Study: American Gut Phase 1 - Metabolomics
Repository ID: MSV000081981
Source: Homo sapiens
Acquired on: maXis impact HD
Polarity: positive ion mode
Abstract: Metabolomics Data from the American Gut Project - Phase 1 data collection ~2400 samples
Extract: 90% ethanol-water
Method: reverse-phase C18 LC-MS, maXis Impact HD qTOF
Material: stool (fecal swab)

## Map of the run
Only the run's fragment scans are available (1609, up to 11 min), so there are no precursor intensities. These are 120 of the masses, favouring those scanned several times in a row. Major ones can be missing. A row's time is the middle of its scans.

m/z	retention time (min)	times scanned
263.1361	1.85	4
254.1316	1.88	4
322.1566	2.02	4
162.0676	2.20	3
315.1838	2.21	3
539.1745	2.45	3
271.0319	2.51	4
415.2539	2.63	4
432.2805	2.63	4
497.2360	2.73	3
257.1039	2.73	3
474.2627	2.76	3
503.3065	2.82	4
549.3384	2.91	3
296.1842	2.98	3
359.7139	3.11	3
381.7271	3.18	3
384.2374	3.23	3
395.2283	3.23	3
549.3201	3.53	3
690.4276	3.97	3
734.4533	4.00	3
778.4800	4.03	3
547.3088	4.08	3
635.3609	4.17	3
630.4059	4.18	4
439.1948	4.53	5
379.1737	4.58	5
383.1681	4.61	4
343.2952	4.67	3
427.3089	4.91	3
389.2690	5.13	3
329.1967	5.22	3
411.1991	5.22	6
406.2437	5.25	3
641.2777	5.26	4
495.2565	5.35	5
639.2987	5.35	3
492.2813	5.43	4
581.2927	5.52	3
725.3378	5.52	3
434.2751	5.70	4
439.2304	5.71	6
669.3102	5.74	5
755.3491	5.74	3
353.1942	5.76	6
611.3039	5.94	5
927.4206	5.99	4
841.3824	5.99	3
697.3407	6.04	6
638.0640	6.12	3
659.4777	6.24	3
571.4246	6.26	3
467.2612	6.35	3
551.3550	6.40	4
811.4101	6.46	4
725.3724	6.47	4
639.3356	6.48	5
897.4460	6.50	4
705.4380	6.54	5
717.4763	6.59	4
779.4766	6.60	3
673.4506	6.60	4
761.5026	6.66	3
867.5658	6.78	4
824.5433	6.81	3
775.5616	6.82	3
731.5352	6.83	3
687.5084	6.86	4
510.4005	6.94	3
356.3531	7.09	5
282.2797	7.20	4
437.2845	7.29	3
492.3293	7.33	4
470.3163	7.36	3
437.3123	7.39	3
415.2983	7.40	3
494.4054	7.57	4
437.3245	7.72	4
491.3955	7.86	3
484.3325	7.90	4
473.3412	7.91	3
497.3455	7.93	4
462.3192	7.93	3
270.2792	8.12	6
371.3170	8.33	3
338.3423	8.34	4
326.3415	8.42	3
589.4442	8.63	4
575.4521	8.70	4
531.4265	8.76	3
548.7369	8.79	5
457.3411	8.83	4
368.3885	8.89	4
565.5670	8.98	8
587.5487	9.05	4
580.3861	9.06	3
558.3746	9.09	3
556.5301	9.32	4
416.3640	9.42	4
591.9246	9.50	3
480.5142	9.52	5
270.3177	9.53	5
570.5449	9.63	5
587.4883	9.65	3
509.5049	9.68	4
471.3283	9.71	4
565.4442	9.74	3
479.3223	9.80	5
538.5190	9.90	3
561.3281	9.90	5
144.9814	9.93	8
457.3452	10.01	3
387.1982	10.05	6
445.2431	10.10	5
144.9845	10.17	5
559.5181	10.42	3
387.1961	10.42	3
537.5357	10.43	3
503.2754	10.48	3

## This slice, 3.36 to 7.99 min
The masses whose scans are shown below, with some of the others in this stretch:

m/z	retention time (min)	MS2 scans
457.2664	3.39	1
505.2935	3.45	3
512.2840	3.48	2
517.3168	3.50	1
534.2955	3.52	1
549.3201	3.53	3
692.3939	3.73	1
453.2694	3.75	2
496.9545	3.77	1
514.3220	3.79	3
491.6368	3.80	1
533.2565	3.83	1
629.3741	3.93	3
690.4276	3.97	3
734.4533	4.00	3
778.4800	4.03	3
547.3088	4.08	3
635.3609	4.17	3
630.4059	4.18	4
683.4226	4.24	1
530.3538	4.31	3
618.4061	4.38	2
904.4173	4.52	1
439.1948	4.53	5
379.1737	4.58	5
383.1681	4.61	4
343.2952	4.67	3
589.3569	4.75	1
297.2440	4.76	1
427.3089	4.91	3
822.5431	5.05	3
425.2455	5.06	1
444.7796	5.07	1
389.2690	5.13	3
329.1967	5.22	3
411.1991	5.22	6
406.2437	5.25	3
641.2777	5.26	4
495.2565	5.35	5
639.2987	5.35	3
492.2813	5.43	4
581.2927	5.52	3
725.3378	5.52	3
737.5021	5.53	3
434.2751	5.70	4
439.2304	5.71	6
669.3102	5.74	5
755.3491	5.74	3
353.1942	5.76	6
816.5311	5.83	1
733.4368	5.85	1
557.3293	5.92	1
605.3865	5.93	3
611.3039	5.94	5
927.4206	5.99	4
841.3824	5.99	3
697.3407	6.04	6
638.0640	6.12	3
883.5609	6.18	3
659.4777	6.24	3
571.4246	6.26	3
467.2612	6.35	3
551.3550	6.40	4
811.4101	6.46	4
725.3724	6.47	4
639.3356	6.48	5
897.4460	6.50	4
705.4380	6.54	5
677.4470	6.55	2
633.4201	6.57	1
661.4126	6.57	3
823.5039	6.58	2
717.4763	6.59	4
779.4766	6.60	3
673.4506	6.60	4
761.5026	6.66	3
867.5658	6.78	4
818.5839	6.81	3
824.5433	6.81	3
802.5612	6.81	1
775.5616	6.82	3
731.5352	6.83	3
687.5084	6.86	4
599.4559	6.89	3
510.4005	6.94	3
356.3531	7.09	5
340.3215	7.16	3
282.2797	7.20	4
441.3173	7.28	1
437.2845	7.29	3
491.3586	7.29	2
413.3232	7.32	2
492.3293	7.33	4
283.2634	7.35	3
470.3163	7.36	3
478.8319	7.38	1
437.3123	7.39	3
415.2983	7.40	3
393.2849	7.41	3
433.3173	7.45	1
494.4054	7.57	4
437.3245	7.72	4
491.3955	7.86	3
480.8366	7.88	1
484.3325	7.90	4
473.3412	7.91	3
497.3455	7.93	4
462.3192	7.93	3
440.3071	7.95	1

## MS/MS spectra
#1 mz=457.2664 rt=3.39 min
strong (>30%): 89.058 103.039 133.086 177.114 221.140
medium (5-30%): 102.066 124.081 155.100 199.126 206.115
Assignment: Ion formula probably C20H41O11+. This scan alone may not settle the call.

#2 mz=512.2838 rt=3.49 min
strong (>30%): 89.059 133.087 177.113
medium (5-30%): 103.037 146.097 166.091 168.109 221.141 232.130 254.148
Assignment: By mass alone: 146.097 C10H12N+, 89.059 C4H9O2+.

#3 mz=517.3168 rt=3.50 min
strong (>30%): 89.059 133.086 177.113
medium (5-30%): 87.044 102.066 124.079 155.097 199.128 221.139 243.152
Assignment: By mass alone: 89.059 C4H9O2+, 87.044 C4H7O2+.

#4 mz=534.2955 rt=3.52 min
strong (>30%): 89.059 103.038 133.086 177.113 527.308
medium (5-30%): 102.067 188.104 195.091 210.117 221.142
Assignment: By mass alone: 89.059 C4H9O2+.

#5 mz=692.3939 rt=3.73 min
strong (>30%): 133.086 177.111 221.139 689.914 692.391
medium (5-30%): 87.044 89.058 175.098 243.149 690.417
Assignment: By mass alone: 87.044 C4H7O2+.

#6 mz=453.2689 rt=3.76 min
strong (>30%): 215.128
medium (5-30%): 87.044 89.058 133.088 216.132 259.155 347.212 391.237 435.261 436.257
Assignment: Likely formula C21H40O10 ([M+H]+, ion C21H41O10+). This scan alone may not settle the call. (p = 0.77).
Assigned peaks: 435.261 = C21H39O9+ loss of H2O; 259.155 = C13H23O5+; 215.128 = C11H19O4+; 87.044 = C4H7O2+
Structure candidates for C21H40O10 [M+H]+, most likely first: O=C(O)CCCCCCCC(=O)OCCOCCOCCOCCOCCOCCO (in silico) (15%); other (85%)

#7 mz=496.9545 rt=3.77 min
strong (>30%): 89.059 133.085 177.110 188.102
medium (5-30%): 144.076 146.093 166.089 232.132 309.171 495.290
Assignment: By mass alone: 144.076 C5H10N3O2+, 89.059 C4H9O2+.

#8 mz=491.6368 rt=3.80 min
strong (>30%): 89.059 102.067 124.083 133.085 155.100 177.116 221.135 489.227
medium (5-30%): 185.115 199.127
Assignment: By mass alone: 89.059 C4H9O2+.

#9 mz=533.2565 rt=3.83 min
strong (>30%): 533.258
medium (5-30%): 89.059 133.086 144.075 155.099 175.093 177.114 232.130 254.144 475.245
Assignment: By mass alone: 89.059 C4H9O2+.

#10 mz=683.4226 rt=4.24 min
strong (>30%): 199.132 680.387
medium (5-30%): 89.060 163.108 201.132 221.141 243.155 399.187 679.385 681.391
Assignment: By mass alone: 89.060 C4H9O2+.

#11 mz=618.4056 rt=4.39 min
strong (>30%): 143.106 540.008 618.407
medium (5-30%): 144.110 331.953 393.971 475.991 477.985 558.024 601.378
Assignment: Likely formula C28H56O13 ([M+NH4]+, ion C28H60NO13+). Some main peaks are unassigned, so the spectrum may be mixed.

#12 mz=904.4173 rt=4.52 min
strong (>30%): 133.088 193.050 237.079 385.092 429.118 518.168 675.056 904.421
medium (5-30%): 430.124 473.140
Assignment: Ion formula probably C42H66NO20+. (p = 0.55).
Assigned peaks: 904.421 = precursor; 518.168 = C18H32NO16+; 429.118 = C22H21O9+; 385.092 = C20H17O8+; 237.079 = C15H11NO2+•; 193.050 = C10H9O4+

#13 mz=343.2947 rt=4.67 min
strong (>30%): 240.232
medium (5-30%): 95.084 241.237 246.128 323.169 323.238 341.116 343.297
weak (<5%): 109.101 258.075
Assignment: Ion formula C19H39N2O3+; adduct and structure open. (p = 0.98). Likely class: Carboxylic acids and derivatives. This scan alone may not settle the call.
Assigned peaks: 343.297 = precursor; 240.232 = C15H30NO+; 109.101 = C8H13+

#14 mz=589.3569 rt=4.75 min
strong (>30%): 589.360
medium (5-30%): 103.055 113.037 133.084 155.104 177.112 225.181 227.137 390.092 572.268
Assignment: By mass alone: 103.055 C8H7+.

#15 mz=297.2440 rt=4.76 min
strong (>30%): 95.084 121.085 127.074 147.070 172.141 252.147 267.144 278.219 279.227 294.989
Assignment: Ion formula probably C18H33O3+. This scan alone may not settle the call. Some main peaks are unassigned, so the spectrum may be mixed.

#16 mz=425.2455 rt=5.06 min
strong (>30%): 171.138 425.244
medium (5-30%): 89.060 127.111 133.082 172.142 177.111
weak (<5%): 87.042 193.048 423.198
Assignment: By mass alone: 171.138 C10H19O2+, 89.060 C4H9O2+.

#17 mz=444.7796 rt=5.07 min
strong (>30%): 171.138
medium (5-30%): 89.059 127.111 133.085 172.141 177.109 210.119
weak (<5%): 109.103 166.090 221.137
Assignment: By mass alone: 171.138 C10H19O2+, 89.059 C4H9O2+.

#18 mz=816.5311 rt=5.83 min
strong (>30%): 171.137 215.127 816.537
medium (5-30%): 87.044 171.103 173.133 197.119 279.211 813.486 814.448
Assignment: By mass alone: 87.044 C4H7O2+.

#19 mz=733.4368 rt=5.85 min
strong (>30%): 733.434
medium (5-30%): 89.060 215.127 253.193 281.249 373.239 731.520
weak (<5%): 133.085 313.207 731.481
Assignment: By mass alone: 89.060 C4H9O2+.

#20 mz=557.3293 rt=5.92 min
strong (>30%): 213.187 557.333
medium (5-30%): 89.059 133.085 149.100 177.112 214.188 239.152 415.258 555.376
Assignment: By mass alone: 89.059 C4H9O2+.

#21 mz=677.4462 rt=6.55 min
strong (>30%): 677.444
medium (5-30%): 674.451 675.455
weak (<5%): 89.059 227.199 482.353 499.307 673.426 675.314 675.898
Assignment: By mass alone: 89.059 C4H9O2+.

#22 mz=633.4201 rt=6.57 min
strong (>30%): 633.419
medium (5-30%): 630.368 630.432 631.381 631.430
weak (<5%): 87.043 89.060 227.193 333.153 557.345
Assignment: Ion formula probably C31H62NaO11+. This ion alone may not settle the call.

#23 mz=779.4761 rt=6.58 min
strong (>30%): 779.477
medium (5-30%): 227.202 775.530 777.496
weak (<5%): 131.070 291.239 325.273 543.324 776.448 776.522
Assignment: By mass alone: 131.070 C6H11O3+.

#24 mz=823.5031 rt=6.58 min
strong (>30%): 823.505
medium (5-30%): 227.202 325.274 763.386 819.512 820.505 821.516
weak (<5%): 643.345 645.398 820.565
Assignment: Ion formula C39H76NaO16+; adduct and structure open. This ion alone may not settle the call.

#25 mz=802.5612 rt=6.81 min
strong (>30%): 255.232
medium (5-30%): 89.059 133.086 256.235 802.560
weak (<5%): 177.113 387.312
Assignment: By mass alone: 89.059 C4H9O2+.

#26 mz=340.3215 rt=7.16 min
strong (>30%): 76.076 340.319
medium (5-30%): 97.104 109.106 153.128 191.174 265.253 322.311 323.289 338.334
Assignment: Likely formula C21H41NO2 ([M+H]+, ion C21H42NO2+).

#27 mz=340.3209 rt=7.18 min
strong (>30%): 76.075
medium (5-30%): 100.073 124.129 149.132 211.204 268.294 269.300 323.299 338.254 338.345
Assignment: By mass alone: 76.075 C3H10NO+. Formula candidates: C21H42NO2+ 0.42.

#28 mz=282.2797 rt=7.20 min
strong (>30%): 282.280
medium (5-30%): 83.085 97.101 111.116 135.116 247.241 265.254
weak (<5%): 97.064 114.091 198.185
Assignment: Ion formula C18H36NO+; adduct and structure open. (p = 0.99).
Assigned peaks: 282.280 = precursor; 247.241 = C18H31+ loss of H2O + NH3; 198.185 = C12H24NO+ loss of C6H12; 135.116 = C10H15+; 114.091 = C6H12NO+; 111.116 = C8H15+; 97.101 = C7H13+; 97.064 = C6H9O+; 83.085 = C6H11+

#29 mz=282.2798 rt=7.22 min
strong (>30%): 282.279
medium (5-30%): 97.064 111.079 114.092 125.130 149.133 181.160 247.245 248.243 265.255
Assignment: Ion formula C18H36NO+; adduct and structure open.

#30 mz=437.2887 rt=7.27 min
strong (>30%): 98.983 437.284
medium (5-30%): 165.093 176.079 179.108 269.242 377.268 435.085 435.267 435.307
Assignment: Ion formula probably C23H42NaO6+. This scan alone may not settle the call.

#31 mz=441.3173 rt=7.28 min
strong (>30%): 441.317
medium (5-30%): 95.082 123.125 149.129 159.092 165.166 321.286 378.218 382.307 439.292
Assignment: No confident match or formula.

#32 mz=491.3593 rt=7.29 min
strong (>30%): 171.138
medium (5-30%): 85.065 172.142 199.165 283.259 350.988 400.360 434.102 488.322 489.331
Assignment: Ion formula probably C26H51O8+. This scan alone may not settle the call. (p = 0.86).
Assigned peaks: 171.138 = C10H19O2+; 85.065 = C5H9O+
Structure candidates for C26H50O8 [M+H]+, most likely first: CCCCCCCCCCCCCCCC(=O)OCCOCCOCCOCCOCC(=O)O (11%); CCCCC(CC)C(=O)OCCOCCOCCOCCOCCOC(=O)C(CC)CCCC (4%); CCCCCCCC(=O)OCCOCCOCCOCCOCCOC(=O)CCCCCCC (3%); CCCCCCCC(=O)OCCOCCOCCOCCOCCOC(=O)C(CC)CCCC (3%); other (79%)

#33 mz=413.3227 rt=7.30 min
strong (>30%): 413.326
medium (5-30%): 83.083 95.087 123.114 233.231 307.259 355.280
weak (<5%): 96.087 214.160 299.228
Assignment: Ion formula probably C22H46NaO5+. This ion alone may not settle the call.

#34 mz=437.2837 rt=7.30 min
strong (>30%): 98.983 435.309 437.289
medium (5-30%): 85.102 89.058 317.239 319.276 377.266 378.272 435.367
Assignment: By mass alone: 85.102 C6H13+.

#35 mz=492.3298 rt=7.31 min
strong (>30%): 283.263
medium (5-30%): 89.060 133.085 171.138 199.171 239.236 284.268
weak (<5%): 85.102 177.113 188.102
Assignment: Ion formula probably C28H46NO6+. This scan alone may not settle the call. (p = 0.81).
Assigned peaks: 283.263 = C18H35O2+; 239.236 = C16H31O+; 171.138 = C10H19O2+

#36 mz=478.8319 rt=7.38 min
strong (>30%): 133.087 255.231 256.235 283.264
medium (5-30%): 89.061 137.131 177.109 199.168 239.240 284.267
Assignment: No confident match or formula.

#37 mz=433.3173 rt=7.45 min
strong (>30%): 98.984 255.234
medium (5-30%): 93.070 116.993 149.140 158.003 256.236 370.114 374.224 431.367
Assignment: By mass alone: 149.140 C5H17N4O+, 93.070 C7H9+.

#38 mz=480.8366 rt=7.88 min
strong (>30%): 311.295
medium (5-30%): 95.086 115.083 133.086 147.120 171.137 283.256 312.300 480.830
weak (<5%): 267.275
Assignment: By mass alone: 95.086 C7H11+.

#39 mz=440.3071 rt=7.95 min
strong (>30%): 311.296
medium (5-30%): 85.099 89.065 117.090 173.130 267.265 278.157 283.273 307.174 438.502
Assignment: Unknown.

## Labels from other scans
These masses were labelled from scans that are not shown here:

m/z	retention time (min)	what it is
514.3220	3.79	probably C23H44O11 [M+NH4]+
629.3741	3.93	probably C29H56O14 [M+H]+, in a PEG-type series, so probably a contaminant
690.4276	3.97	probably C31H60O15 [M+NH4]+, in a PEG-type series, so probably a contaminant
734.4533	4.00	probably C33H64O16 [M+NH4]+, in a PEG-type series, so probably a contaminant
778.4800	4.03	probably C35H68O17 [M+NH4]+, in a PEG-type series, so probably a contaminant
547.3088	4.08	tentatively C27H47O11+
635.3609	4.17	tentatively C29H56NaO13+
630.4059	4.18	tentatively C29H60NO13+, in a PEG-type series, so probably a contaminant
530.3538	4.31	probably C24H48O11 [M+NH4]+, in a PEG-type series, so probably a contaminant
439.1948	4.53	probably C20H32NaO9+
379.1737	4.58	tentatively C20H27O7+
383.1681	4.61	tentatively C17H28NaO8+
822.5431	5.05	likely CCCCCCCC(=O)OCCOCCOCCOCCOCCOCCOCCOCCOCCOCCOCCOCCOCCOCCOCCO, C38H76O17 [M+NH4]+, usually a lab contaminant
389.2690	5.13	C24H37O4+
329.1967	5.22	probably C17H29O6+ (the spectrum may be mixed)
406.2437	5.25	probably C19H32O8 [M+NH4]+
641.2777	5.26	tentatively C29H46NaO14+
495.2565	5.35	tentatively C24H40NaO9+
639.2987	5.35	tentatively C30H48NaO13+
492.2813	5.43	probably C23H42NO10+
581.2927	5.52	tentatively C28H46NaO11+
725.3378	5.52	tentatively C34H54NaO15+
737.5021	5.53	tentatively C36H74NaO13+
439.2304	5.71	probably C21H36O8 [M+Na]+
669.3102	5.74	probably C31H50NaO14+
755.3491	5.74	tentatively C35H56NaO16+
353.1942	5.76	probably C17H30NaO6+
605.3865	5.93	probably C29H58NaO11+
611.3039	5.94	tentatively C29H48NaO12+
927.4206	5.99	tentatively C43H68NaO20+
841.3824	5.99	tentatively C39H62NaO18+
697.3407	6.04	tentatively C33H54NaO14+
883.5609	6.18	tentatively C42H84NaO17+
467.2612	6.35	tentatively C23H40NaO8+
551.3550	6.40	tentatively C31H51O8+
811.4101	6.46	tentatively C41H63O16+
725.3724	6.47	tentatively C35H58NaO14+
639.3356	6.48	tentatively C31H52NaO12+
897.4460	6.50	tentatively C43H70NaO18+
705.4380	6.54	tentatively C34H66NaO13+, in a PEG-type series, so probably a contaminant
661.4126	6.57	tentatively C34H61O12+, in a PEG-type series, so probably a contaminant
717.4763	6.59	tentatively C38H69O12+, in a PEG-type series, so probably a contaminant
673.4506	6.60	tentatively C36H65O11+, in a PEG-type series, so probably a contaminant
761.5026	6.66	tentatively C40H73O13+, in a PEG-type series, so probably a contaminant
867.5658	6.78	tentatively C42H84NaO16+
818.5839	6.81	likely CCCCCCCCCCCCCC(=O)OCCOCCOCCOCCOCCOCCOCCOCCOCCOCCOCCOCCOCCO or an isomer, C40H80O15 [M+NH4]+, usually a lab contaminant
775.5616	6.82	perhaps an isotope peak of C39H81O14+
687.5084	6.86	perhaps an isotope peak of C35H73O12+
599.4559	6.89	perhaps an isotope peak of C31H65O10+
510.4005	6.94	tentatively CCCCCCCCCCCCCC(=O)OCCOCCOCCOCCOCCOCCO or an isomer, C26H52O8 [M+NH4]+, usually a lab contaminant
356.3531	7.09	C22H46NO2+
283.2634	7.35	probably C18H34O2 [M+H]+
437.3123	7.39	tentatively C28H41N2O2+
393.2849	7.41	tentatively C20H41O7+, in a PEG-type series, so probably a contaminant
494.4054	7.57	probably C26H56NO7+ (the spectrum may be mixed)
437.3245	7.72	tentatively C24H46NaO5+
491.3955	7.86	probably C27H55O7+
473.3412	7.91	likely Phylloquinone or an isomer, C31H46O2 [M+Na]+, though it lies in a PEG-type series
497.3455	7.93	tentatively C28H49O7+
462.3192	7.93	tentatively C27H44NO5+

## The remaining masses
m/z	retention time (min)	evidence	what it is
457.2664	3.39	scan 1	tentatively C20H41O11+, in a PEG-type series, so probably a contaminant
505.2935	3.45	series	probably an ethoxylated polymer, one of a series with steps of C2H4O
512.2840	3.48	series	probably an ethoxylated polymer, one of a series with steps of C2H4O
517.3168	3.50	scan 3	not assigned
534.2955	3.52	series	probably an ethoxylated polymer, one of a series with steps of C2H4O
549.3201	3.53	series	probably an ethoxylated polymer, one of a series with steps of C2H4O
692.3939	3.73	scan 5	not assigned
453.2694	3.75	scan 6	probably C21H40O10 [M+H]+, in a PEG-type series, so probably a contaminant
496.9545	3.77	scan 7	not assigned
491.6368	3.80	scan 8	not assigned
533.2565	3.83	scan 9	not assigned
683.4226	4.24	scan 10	not assigned
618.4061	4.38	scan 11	probably C28H56O13 [M+NH4]+ (the spectrum may be mixed), in a PEG-type series, so probably a contaminant
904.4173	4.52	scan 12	tentatively C42H66NO20+
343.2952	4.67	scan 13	probably C19H39N2O3+
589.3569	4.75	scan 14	not assigned
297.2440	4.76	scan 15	tentatively C18H33O3+ (the spectrum may be mixed)
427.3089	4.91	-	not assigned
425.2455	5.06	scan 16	not assigned
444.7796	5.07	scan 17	not assigned
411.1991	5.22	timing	probably [M+Na]+ of the molecule that gives 406.2437 (C19H32O8)
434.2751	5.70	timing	probably [M+NH4]+ of the molecule that gives 439.2304 (C21H36O8)
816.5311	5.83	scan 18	not assigned
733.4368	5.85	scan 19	not assigned
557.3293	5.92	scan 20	not assigned
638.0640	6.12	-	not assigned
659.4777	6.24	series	probably an ethoxylated polymer, one of a series with steps of C2H4O
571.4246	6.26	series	probably an ethoxylated polymer, one of a series with steps of C2H4O
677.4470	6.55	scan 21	not assigned
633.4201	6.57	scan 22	tentatively C31H62NaO11+
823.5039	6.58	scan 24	probably C39H76NaO16+
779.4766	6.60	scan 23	not assigned
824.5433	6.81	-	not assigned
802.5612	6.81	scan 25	not assigned
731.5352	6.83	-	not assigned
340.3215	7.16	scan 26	probably C21H41NO2 [M+H]+
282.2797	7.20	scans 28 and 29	C18H36NO+
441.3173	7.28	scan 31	not assigned
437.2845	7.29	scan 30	tentatively C23H42NaO6+
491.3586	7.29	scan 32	tentatively C26H51O8+
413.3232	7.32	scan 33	tentatively C22H46NaO5+
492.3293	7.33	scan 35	tentatively C28H46NO6+
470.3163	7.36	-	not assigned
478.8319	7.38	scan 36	not assigned
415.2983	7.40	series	probably an ethoxylated polymer, one of a series with steps of C2H4O
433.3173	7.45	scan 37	not assigned
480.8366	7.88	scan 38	not assigned
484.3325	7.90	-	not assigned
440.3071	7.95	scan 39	not assigned

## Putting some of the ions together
- At 5.25 min, 2 masses probably come from one molecule, C19H32O8: 406.2437 [M+NH4]+ and 411.1991 [M+Na]+.
- At 5.71 min, 2 masses probably come from one molecule, C21H36O8: 439.2304 [M+Na]+ and 434.2751 [M+NH4]+.